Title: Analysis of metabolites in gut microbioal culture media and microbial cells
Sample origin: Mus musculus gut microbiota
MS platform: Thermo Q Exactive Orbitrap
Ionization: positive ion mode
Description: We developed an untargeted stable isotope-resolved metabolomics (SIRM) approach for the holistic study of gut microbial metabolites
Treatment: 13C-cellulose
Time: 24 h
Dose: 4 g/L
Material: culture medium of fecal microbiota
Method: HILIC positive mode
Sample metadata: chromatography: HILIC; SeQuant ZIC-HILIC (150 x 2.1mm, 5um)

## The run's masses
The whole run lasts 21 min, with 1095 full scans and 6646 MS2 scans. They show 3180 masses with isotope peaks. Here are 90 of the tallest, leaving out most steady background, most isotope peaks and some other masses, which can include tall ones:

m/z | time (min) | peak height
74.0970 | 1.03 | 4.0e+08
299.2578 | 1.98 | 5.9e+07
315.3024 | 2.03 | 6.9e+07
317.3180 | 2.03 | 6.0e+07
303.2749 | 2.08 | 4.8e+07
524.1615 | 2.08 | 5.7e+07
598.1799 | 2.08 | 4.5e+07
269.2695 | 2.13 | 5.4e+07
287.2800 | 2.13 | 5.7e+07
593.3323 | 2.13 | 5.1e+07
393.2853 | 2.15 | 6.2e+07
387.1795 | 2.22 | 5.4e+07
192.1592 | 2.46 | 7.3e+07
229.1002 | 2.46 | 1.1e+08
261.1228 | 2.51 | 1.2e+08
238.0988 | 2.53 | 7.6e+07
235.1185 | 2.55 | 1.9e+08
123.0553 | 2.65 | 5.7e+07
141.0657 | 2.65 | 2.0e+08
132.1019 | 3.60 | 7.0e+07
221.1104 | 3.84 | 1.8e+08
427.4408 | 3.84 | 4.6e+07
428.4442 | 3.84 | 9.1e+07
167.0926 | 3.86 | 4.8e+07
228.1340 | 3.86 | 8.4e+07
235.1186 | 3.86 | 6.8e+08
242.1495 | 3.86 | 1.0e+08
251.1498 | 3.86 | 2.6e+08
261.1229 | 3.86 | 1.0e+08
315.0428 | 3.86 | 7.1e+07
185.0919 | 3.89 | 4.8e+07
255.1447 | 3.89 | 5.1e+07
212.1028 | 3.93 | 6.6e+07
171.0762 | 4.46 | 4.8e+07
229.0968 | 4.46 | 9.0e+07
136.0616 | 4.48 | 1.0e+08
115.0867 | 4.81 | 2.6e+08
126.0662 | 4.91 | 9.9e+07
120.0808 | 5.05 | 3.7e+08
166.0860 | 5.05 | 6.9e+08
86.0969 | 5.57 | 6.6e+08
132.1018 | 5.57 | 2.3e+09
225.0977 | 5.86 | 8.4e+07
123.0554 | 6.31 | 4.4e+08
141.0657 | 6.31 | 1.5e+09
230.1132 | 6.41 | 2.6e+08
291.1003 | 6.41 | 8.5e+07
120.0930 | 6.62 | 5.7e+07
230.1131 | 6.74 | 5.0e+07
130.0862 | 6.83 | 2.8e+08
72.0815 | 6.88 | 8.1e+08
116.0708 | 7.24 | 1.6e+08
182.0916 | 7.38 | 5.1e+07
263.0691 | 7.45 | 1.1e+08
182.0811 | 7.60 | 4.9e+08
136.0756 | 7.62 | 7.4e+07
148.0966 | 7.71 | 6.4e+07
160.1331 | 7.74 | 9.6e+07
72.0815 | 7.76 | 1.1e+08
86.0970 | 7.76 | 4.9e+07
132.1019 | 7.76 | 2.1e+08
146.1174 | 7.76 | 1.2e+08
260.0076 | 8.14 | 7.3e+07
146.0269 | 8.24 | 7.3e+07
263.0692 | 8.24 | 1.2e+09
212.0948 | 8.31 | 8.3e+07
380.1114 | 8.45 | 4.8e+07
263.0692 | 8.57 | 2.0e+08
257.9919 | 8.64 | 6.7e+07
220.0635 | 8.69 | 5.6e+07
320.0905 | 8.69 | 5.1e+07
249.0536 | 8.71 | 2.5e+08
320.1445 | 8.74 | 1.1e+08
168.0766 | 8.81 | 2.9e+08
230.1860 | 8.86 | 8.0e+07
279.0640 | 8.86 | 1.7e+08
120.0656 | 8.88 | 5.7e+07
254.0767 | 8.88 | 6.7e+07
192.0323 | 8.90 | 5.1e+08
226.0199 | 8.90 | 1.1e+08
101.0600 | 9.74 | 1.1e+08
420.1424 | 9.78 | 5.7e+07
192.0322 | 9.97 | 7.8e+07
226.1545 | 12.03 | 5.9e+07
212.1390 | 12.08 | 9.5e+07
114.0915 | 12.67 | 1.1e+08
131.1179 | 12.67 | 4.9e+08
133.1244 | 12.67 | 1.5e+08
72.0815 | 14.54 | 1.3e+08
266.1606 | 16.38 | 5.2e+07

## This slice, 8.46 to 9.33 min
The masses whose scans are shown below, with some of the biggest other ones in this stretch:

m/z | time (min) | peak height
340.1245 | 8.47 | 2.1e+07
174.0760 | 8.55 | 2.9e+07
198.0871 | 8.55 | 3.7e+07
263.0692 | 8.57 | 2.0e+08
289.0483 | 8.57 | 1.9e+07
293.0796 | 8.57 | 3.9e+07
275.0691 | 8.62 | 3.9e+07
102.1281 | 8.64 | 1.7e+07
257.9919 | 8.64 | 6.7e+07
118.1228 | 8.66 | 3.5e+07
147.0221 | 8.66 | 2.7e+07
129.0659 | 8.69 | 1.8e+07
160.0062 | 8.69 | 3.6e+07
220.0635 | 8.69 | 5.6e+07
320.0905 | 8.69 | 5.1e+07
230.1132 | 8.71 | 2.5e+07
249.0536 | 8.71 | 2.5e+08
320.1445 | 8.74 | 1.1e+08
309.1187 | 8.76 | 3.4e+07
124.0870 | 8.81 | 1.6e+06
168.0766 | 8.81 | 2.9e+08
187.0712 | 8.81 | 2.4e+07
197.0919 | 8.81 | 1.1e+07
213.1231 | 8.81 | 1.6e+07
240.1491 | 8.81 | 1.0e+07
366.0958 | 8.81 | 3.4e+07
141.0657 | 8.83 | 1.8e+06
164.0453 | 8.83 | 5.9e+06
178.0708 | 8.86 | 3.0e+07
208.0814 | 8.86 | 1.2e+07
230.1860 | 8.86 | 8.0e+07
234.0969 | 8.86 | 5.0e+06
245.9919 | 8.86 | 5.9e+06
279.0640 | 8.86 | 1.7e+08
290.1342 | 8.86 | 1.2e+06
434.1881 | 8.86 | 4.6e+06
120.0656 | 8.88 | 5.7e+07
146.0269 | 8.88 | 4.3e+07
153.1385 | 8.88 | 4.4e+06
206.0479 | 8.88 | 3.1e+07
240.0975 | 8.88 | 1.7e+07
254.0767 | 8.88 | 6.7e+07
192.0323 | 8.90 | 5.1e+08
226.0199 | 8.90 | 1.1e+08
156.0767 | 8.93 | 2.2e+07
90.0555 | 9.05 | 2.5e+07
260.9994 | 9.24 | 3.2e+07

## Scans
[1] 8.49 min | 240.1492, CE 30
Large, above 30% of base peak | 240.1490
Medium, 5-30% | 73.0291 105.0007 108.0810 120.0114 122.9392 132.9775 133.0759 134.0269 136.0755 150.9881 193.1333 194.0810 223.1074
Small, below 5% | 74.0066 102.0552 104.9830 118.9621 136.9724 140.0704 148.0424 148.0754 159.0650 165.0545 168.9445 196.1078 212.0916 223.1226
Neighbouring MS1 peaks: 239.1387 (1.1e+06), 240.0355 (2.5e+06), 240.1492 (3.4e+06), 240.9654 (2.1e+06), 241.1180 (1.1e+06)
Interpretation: Best ion formula, uncertain: C15H18N3+. The spectrum may be mixed.

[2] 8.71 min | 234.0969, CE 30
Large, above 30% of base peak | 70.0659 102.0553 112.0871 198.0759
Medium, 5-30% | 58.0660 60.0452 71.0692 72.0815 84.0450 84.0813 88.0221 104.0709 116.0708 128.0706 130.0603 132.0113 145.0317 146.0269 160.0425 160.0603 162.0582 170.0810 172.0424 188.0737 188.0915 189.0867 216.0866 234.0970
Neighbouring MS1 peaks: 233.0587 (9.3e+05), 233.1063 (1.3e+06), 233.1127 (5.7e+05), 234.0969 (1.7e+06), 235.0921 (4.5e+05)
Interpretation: The ion is C9H16NO6+. (p = 0.97).
Ranked candidates for C9H15NO6 [M+H]+:
  3-[bis(2-carboxyethyl)amino]propanoic acid, O=C(O)CCN(CCC(=O)O)CCC(=O)O 14%
  none of these 86%
Peak assignments:
  234.0970 precursor
  216.0866 C9H14NO5+ (loss of H2O)
  198.0759 C9H12NO4+ (loss of 2 H2O)
  188.0915 C8H14NO4+ (loss of CH2O2)
  170.0810 C8H12NO3+ (loss of CH2O2 + H2O)
  160.0603 C6H10NO4+ (loss of C3H6O2)
  128.0706 C6H10NO2+
  116.0708 C5H10NO2+
  104.0709 C4H10NO2+
  102.0553 C4H8NO2+
  84.0813 C5H10N+
  84.0450 C4H6NO+
  72.0815 C4H10N+
  70.0659 C4H8N+
  60.0452 C2H6NO+
  58.0660 C3H8N+

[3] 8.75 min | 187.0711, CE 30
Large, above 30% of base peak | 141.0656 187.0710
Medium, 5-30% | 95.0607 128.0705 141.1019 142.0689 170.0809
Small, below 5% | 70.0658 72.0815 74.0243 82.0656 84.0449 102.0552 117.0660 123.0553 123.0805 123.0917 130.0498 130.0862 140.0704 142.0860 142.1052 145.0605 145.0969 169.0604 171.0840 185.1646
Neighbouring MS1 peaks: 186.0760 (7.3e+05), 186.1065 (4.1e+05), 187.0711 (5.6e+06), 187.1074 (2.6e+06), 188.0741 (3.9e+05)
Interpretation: Likely formula C7H10N2O4 ([M+H]+, ion C7H11N2O4+). (p = 0.91). Class: Carboxylic acids and derivatives.
Peak assignments:
  187.0710 precursor
  145.0605 C5H9N2O3+ (loss of C2H2O)
  141.0656 C6H9N2O2+ (loss of CH2O2)
  128.0705 C6H10NO2+ (loss of CHNO2)
  95.0607 C5H7N2+ (loss of C2H4O4)

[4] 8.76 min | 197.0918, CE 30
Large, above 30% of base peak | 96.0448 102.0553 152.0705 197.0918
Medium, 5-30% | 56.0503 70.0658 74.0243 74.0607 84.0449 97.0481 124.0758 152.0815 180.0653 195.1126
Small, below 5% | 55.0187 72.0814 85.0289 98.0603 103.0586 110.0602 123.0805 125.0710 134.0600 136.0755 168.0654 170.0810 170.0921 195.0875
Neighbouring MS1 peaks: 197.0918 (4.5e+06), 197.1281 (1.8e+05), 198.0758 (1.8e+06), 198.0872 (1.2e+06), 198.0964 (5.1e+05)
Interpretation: The ion is C9H13N2O3+. (p = 0.98).
Peak assignments:
  197.0918 precursor
  180.0653 C9H10NO3+ (loss of NH3)
  170.0810 C8H12NO3+ (loss of HCN)
  152.0705 C8H10NO2+ (loss of CH3NO)
  134.0600 C8H8NO+ (loss of CH5NO2)
  124.0758 C7H10NO+ (loss of C2H3NO2)
  102.0553 C4H8NO2+ (loss of C5H5NO)
  96.0448 C5H6NO+
  84.0449 C4H6NO+
  74.0607 C3H8NO+
  74.0243 C2H4NO2+
  70.0658 C4H8N+
  56.0503 C3H6N+

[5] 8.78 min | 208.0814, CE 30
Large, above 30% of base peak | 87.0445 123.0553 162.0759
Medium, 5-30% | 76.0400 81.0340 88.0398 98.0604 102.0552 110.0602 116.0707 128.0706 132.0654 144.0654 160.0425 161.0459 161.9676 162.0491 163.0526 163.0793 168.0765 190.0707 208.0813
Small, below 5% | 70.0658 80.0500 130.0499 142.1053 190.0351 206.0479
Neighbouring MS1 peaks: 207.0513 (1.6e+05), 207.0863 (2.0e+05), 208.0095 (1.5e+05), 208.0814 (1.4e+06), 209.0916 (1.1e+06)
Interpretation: Likely formula C7H13NO6 ([M+H]+, ion C7H14NO6+). (p = 0.96). Class: Carboxylic acids and derivatives.
Peak assignments:
  208.0813 precursor
  190.0707 C7H12NO5+ (loss of H2O)
  162.0759 C6H12NO4+ (loss of CH2O2)
  144.0654 C6H10NO3+ (loss of CH2O2 + H2O)
  132.0654 C5H10NO3+ (loss of C2H4O3)
  130.0499 C5H8NO3+ (loss of C2H6O3)
  128.0706 C6H10NO2+ (loss of CH4O4)
  116.0707 C5H10NO2+ (loss of C2H4O4)
  110.0602 C6H8NO+
  102.0552 C4H8NO2+
  98.0604 C5H8NO+
  88.0398 C3H6NO2+
  87.0445 C4H7O2+
  81.0340 C5H5O+
  80.0500 C5H6N+
  76.0400 C2H6NO2+
  70.0658 C4H8N+

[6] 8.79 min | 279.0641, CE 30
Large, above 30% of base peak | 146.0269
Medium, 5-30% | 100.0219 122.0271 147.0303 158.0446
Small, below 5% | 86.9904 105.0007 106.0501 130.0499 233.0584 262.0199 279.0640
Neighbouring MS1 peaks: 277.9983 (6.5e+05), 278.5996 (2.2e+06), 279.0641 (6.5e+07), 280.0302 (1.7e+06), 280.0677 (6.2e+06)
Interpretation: C9H15N2O6S+ fits the precursor's mass; [M+H]+ of C9H14N2O6S. Structure not assigned.
Peak assignments:
  279.0640 precursor
  158.0446 C6H8NO4+
  146.0269 C5H8NO2S+
  122.0271 C3H8NO2S+
  100.0219 C4H6NS+

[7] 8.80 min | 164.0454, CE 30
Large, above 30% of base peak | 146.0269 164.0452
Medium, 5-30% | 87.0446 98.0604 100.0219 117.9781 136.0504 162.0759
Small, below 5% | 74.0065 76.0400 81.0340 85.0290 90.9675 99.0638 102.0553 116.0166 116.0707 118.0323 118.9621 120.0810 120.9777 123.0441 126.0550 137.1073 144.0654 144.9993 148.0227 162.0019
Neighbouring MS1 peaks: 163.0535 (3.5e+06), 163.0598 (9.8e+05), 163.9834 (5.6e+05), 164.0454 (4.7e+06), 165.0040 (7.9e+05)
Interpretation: Losses from the precursor: CO to 136.0504. Fragments with one fitting formula: 87.0446 C4H7O2+, 85.0290 C4H5O2+, 81.0340 C5H5O+.

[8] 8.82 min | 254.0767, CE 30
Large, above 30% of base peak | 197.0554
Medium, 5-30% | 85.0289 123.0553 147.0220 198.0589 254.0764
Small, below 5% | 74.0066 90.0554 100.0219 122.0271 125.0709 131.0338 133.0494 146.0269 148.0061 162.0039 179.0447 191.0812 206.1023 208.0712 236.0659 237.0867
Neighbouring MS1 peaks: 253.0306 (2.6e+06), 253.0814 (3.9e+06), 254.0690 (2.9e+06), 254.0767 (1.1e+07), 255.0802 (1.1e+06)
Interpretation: Likely formula C10H11N3O5 ([M+H]+, ion C10H12N3O5+). (p = 0.85). Class: Carboxylic acids and derivatives.
Ranked candidates for C10H11N3O5 [M+H]+:
  O=C(O)CNC(=O)c1c(O)nc2n(c1=O)CCC2 (in silico) 15%
  O=C(O)CNC(=O)c1c(O)c2c([nH]c1=O)CNC2 3%
  none of these 82%
Peak assignments:
  254.0764 precursor
  197.0554 C8H9N2O4+ (loss of C2H3NO)
  123.0553 C6H7N2O+
  85.0289 C4H5O2+

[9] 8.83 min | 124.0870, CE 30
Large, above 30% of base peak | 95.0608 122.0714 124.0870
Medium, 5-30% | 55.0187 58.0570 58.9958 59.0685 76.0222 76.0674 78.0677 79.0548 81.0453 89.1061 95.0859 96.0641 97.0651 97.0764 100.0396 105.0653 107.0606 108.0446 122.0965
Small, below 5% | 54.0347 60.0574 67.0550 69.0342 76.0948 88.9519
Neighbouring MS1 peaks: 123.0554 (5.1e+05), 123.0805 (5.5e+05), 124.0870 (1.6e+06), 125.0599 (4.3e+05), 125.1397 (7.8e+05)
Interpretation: Likely formula C6H9N3 ([M+H]+, ion C6H10N3+).

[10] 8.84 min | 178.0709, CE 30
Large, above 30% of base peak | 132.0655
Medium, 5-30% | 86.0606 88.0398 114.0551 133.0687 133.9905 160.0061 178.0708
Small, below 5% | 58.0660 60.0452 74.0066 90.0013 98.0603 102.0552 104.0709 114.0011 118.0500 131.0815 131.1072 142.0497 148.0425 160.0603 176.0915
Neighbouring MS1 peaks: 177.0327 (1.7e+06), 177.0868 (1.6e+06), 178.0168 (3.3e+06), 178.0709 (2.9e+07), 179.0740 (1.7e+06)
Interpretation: Likely formula C6H11NO5 ([M+H]+, ion C6H12NO5+). (p = 0.99). Class: Carboxylic acids and derivatives.
Ranked candidates for C6H11NO5 [M+H]+:
  2-(carboxymethylamino)-3-hydroxybutanoic acid, CC(O)C(NCC(=O)O)C(=O)O 13%
  none of these 87%
Peak assignments:
  178.0708 precursor
  132.0655 C5H10NO3+ (loss of CH2O2)
  114.0551 C5H8NO2+ (loss of CH2O2 + H2O)
  102.0552 C4H8NO2+ (loss of C2H4O3)
  88.0398 C3H6NO2+ (loss of C3H6O3)
  86.0606 C4H8NO+ (loss of C2H4O4)

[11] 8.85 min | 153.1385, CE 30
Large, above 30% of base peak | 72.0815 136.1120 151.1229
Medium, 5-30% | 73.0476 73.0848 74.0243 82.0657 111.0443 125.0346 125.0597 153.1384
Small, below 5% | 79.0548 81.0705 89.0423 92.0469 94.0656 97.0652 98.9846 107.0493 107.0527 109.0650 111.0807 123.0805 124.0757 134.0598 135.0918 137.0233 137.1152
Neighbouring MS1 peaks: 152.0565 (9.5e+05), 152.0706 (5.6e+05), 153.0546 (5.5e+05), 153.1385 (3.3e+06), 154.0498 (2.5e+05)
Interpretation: The ion is C9H17N2+. (p = 0.99).
Peak assignments:
  153.1384 precursor
  136.1120 C9H14N+ (loss of NH3)
  82.0657 C5H8N+ (loss of C4H9N)
  72.0815 C4H10N+ (loss of C5H7N)

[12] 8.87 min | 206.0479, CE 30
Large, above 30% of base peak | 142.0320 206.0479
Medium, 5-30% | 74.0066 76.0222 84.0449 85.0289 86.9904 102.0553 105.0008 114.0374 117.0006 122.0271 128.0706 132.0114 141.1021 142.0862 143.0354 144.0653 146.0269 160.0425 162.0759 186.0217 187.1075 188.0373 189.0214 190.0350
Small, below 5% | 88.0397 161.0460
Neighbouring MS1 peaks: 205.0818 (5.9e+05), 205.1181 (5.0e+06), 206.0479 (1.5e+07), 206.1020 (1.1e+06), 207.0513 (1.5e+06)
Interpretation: Likely formula C7H11NO4S ([M+H]+, ion C7H12NO4S+). (p = 0.82).
Ranked candidates for C7H11NO4S [M+H]+:
  O=C(O)CCC1NC(C(=O)O)CS1 (in silico) 8%
  O=C(O)CC1CNC(C(=O)O)CS1 (in silico) 4%
  NC(CSC1COC(=O)C1)C(=O)O (in silico) 3%
  none of these 85%
Peak assignments:
  206.0479 precursor
  189.0214 C7H9O4S+ (loss of NH3)
  188.0373 C7H10NO3S+ (loss of H2O)
  162.0759 C6H12NO4+ (loss of CS)
  160.0425 C6H10NO2S+ (loss of CH2O2)
  146.0269 C5H8NO2S+ (loss of C2H4O2)
  144.0653 C6H10NO3+ (loss of CH2OS)
  142.0862 C7H12NO2+ (loss of O2S)
  142.0320 C6H8NOS+ (loss of CH2O2 + H2O)
  132.0114 C4H6NO2S+ (loss of C3H6O2)
  128.0706 C6H10NO2+ (loss of CH2O2S)
  122.0271 C3H8NO2S+ (loss of C4H4O2)
  117.0006 C4H5O2S+ (loss of C3H7NO2)
  114.0374 C5H8NS+ (loss of C2H4O4)
  105.0008 C3H5O2S+
  102.0553 C4H8NO2+
  88.0397 C3H6NO2+
  86.9904 C3H3OS+
  85.0289 C4H5O2+
  84.0449 C4H6NO+
  76.0222 C2H6NS+
  74.0066 C2H4NS+

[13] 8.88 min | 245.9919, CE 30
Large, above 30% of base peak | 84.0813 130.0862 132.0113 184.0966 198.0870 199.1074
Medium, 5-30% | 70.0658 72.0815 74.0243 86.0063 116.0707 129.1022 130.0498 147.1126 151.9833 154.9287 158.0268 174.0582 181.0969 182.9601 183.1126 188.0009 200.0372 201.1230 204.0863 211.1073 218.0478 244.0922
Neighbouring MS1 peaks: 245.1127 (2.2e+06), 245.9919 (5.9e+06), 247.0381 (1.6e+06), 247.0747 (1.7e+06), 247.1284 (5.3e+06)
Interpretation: Losses from the precursor: C3H9NO2 to 154.9287. Fragments with one fitting formula: 74.0243 C2H4NO2+.

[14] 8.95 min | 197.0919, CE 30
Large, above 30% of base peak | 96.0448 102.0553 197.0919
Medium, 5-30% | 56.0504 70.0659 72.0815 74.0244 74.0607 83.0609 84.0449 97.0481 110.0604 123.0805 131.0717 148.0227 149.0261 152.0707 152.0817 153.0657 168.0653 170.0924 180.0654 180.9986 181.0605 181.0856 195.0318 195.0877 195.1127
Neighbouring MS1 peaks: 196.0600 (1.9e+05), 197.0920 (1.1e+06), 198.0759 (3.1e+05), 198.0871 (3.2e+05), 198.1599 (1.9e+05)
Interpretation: The ion is C9H13N2O3+. (p = 0.98).
Peak assignments:
  197.0919 precursor
  181.0605 C8H9N2O3+ (loss of CH4)
  180.0654 C9H10NO3+ (loss of NH3)
  168.0653 C8H10NO3+ (loss of CH3N)
  153.0657 C7H9N2O2+ (loss of C2H4O)
  152.0707 C8H10NO2+ (loss of CH3NO)
  123.0805 C8H11O+ (loss of CH2N2O2)
  110.0604 C6H8NO+ (loss of C3H5NO2)
  102.0553 C4H8NO2+ (loss of C5H5NO)
  96.0448 C5H6NO+
  84.0449 C4H6NO+
  83.0609 C4H7N2+
  74.0607 C3H8NO+
  74.0244 C2H4NO2+
  72.0815 C4H10N+
  70.0659 C4H8N+
  56.0504 C3H6N+

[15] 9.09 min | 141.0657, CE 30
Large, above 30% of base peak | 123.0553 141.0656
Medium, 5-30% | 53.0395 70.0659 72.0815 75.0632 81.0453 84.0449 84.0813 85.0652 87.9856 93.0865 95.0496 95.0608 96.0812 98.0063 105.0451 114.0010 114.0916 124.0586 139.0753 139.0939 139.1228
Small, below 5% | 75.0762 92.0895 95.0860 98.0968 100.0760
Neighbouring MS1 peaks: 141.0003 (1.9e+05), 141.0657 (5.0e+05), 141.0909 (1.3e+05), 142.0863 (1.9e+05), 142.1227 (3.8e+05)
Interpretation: Likely formula C6H8N2O2 ([M+H]+, ion C6H9N2O2+). (p = 0.93).
Ranked candidates for C6H8N2O2 [M+H]+:
  imidazole propionate, O=C(O)CCc1c[nH]cn1 19%
  none of these 81%
Peak assignments:
  141.0656 precursor
  123.0553 C6H7N2O+ (loss of H2O)
  105.0451 C6H5N2+ (loss of 2 H2O)
  95.0608 C5H7N2+ (loss of CH2O2)
  85.0652 C5H9O+ (loss of CN2O)
  84.0449 C4H6NO+ (loss of C2H3NO)
  81.0453 C4H5N2+ (loss of C2H4O2)
  70.0659 C4H8N+ (loss of C2HNO2)
  53.0395 C4H5+ (loss of C2H4N2O2)

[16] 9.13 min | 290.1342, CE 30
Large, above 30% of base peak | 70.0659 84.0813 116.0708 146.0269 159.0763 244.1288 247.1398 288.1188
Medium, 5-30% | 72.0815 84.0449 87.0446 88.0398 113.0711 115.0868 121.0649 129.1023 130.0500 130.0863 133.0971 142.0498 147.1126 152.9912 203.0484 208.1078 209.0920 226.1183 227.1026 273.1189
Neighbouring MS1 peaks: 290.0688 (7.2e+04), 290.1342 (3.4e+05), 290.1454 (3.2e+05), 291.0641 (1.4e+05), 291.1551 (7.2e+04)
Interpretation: Likely formula C11H19N3O6 ([M+H]+, ion C11H20N3O6+). (p = 0.92).
Peak assignments:
  244.1288 C10H18N3O4+ (loss of CH2O2)
  227.1026 C10H15N2O4+ (loss of CH5NO2)
  226.1183 C10H16N3O3+ (loss of CH2O2 + H2O)
  209.0920 C10H13N2O3+
  208.1078 C10H14N3O2+
  159.0763 C6H11N2O3+
  147.1126 C6H15N2O2+
  142.0498 C6H8NO3+
  133.0971 C5H13N2O2+
  130.0863 C6H12NO2+
  130.0500 C5H8NO3+
  129.1023 C6H13N2O+
  121.0649 C8H9O+
  116.0708 C5H10NO2+
  115.0868 C5H11N2O+
  113.0711 C5H9N2O+
  88.0398 C3H6NO2+
  87.0446 C4H7O2+
  84.0813 C5H10N+
  84.0449 C4H6NO+
  72.0815 C4H10N+
  70.0659 C4H8N+

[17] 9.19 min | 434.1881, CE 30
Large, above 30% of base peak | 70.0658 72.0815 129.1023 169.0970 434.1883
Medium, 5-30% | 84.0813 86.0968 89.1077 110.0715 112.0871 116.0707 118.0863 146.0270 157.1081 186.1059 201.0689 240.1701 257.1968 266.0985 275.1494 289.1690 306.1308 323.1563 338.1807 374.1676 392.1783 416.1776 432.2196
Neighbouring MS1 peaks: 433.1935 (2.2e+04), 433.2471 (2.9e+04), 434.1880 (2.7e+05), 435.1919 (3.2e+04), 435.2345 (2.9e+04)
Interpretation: Losses from the precursor: H2O to 416.1776, C2H2O to 392.1783, C2H4O2 to 374.1676. Fragments with one fitting formula: 157.1081 C6H13N4O+, 118.0863 C5H12NO2+, 116.0707 C5H10NO2+, 89.1077 C4H13N2+, 86.0968 C5H12N+, 84.0813 C5H10N+, 72.0815 C4H10N+, 70.0658 C4H8N+. Ranked ion formulas (unconfirmed): C17H32N5O4S2+, score 0.21.

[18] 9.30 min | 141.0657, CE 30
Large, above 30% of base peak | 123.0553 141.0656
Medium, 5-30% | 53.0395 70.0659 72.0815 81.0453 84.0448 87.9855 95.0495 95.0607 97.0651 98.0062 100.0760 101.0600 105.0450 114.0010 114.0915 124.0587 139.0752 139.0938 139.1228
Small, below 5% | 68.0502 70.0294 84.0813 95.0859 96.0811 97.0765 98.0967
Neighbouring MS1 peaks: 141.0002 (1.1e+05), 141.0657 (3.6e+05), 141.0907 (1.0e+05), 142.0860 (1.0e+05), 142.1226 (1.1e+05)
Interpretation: Likely formula C6H8N2O2 ([M+H]+, ion C6H9N2O2+). (p = 0.95).
Ranked candidates for C6H8N2O2 [M+H]+:
  imidazole propionate, O=C(O)CCc1c[nH]cn1 19%
  none of these 81%
Peak assignments:
  141.0656 precursor
  123.0553 C6H7N2O+ (loss of H2O)
  105.0450 C6H5N2+ (loss of 2 H2O)
  101.0600 C5H9O2+ (loss of CN2)
  97.0765 C5H9N2+ (loss of CO2)
  95.0607 C5H7N2+ (loss of CH2O2)
  84.0448 C4H6NO+ (loss of C2H3NO)
  81.0453 C4H5N2+ (loss of C2H4O2)
  70.0659 C4H8N+ (loss of C2HNO2)
  70.0294 C3H4NO+ (loss of C3H5NO)
  68.0502 C4H6N+ (loss of C2H3NO2)
  53.0395 C4H5+ (loss of C2H4N2O2)

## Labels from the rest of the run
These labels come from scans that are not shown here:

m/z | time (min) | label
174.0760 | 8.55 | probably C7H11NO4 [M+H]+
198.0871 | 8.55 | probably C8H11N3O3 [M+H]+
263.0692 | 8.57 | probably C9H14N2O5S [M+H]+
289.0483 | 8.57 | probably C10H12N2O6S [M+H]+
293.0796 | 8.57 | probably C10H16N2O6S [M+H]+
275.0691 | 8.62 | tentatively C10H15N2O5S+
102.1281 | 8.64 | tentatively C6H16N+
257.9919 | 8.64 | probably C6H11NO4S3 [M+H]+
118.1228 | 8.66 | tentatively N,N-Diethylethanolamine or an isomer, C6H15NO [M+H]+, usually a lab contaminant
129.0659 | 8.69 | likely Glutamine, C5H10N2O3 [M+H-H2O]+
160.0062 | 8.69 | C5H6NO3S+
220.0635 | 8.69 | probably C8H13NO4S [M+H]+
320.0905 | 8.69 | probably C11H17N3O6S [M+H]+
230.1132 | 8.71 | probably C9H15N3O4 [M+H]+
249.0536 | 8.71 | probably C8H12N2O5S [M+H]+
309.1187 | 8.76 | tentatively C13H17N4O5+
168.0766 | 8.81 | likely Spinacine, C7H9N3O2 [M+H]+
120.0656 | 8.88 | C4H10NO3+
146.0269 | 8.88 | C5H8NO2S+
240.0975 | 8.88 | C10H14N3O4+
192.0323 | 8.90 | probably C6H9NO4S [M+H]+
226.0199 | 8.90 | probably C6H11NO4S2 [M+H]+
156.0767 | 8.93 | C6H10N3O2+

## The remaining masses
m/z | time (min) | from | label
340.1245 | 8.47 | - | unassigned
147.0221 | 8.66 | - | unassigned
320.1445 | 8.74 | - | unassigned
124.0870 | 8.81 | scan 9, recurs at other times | probably C6H9N3 [M+H]+ (perhaps background, or a peak's tail)
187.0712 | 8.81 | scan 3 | probably C7H10N2O4 [M+H]+
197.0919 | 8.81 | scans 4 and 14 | C9H13N2O3+
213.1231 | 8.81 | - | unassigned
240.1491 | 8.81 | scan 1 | tentatively C15H18N3+ (the spectrum may be mixed)
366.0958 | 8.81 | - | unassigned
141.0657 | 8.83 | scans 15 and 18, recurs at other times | probably C6H8N2O2 [M+H]+ (perhaps background, or a peak's tail)
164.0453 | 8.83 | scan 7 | unassigned
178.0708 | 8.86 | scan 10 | probably C6H11NO5 [M+H]+
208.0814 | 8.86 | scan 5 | probably C7H13NO6 [M+H]+
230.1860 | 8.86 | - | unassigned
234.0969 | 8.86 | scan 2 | C9H16NO6+
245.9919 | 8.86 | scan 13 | unassigned
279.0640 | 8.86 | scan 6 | probably C9H14N2O6S [M+H]+
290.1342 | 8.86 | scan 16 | probably C11H19N3O6 [M+H]+
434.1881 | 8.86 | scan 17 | unassigned
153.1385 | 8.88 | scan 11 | C9H17N2+
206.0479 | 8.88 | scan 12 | probably C7H11NO4S [M+H]+
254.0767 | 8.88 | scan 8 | probably C10H11N3O5 [M+H]+
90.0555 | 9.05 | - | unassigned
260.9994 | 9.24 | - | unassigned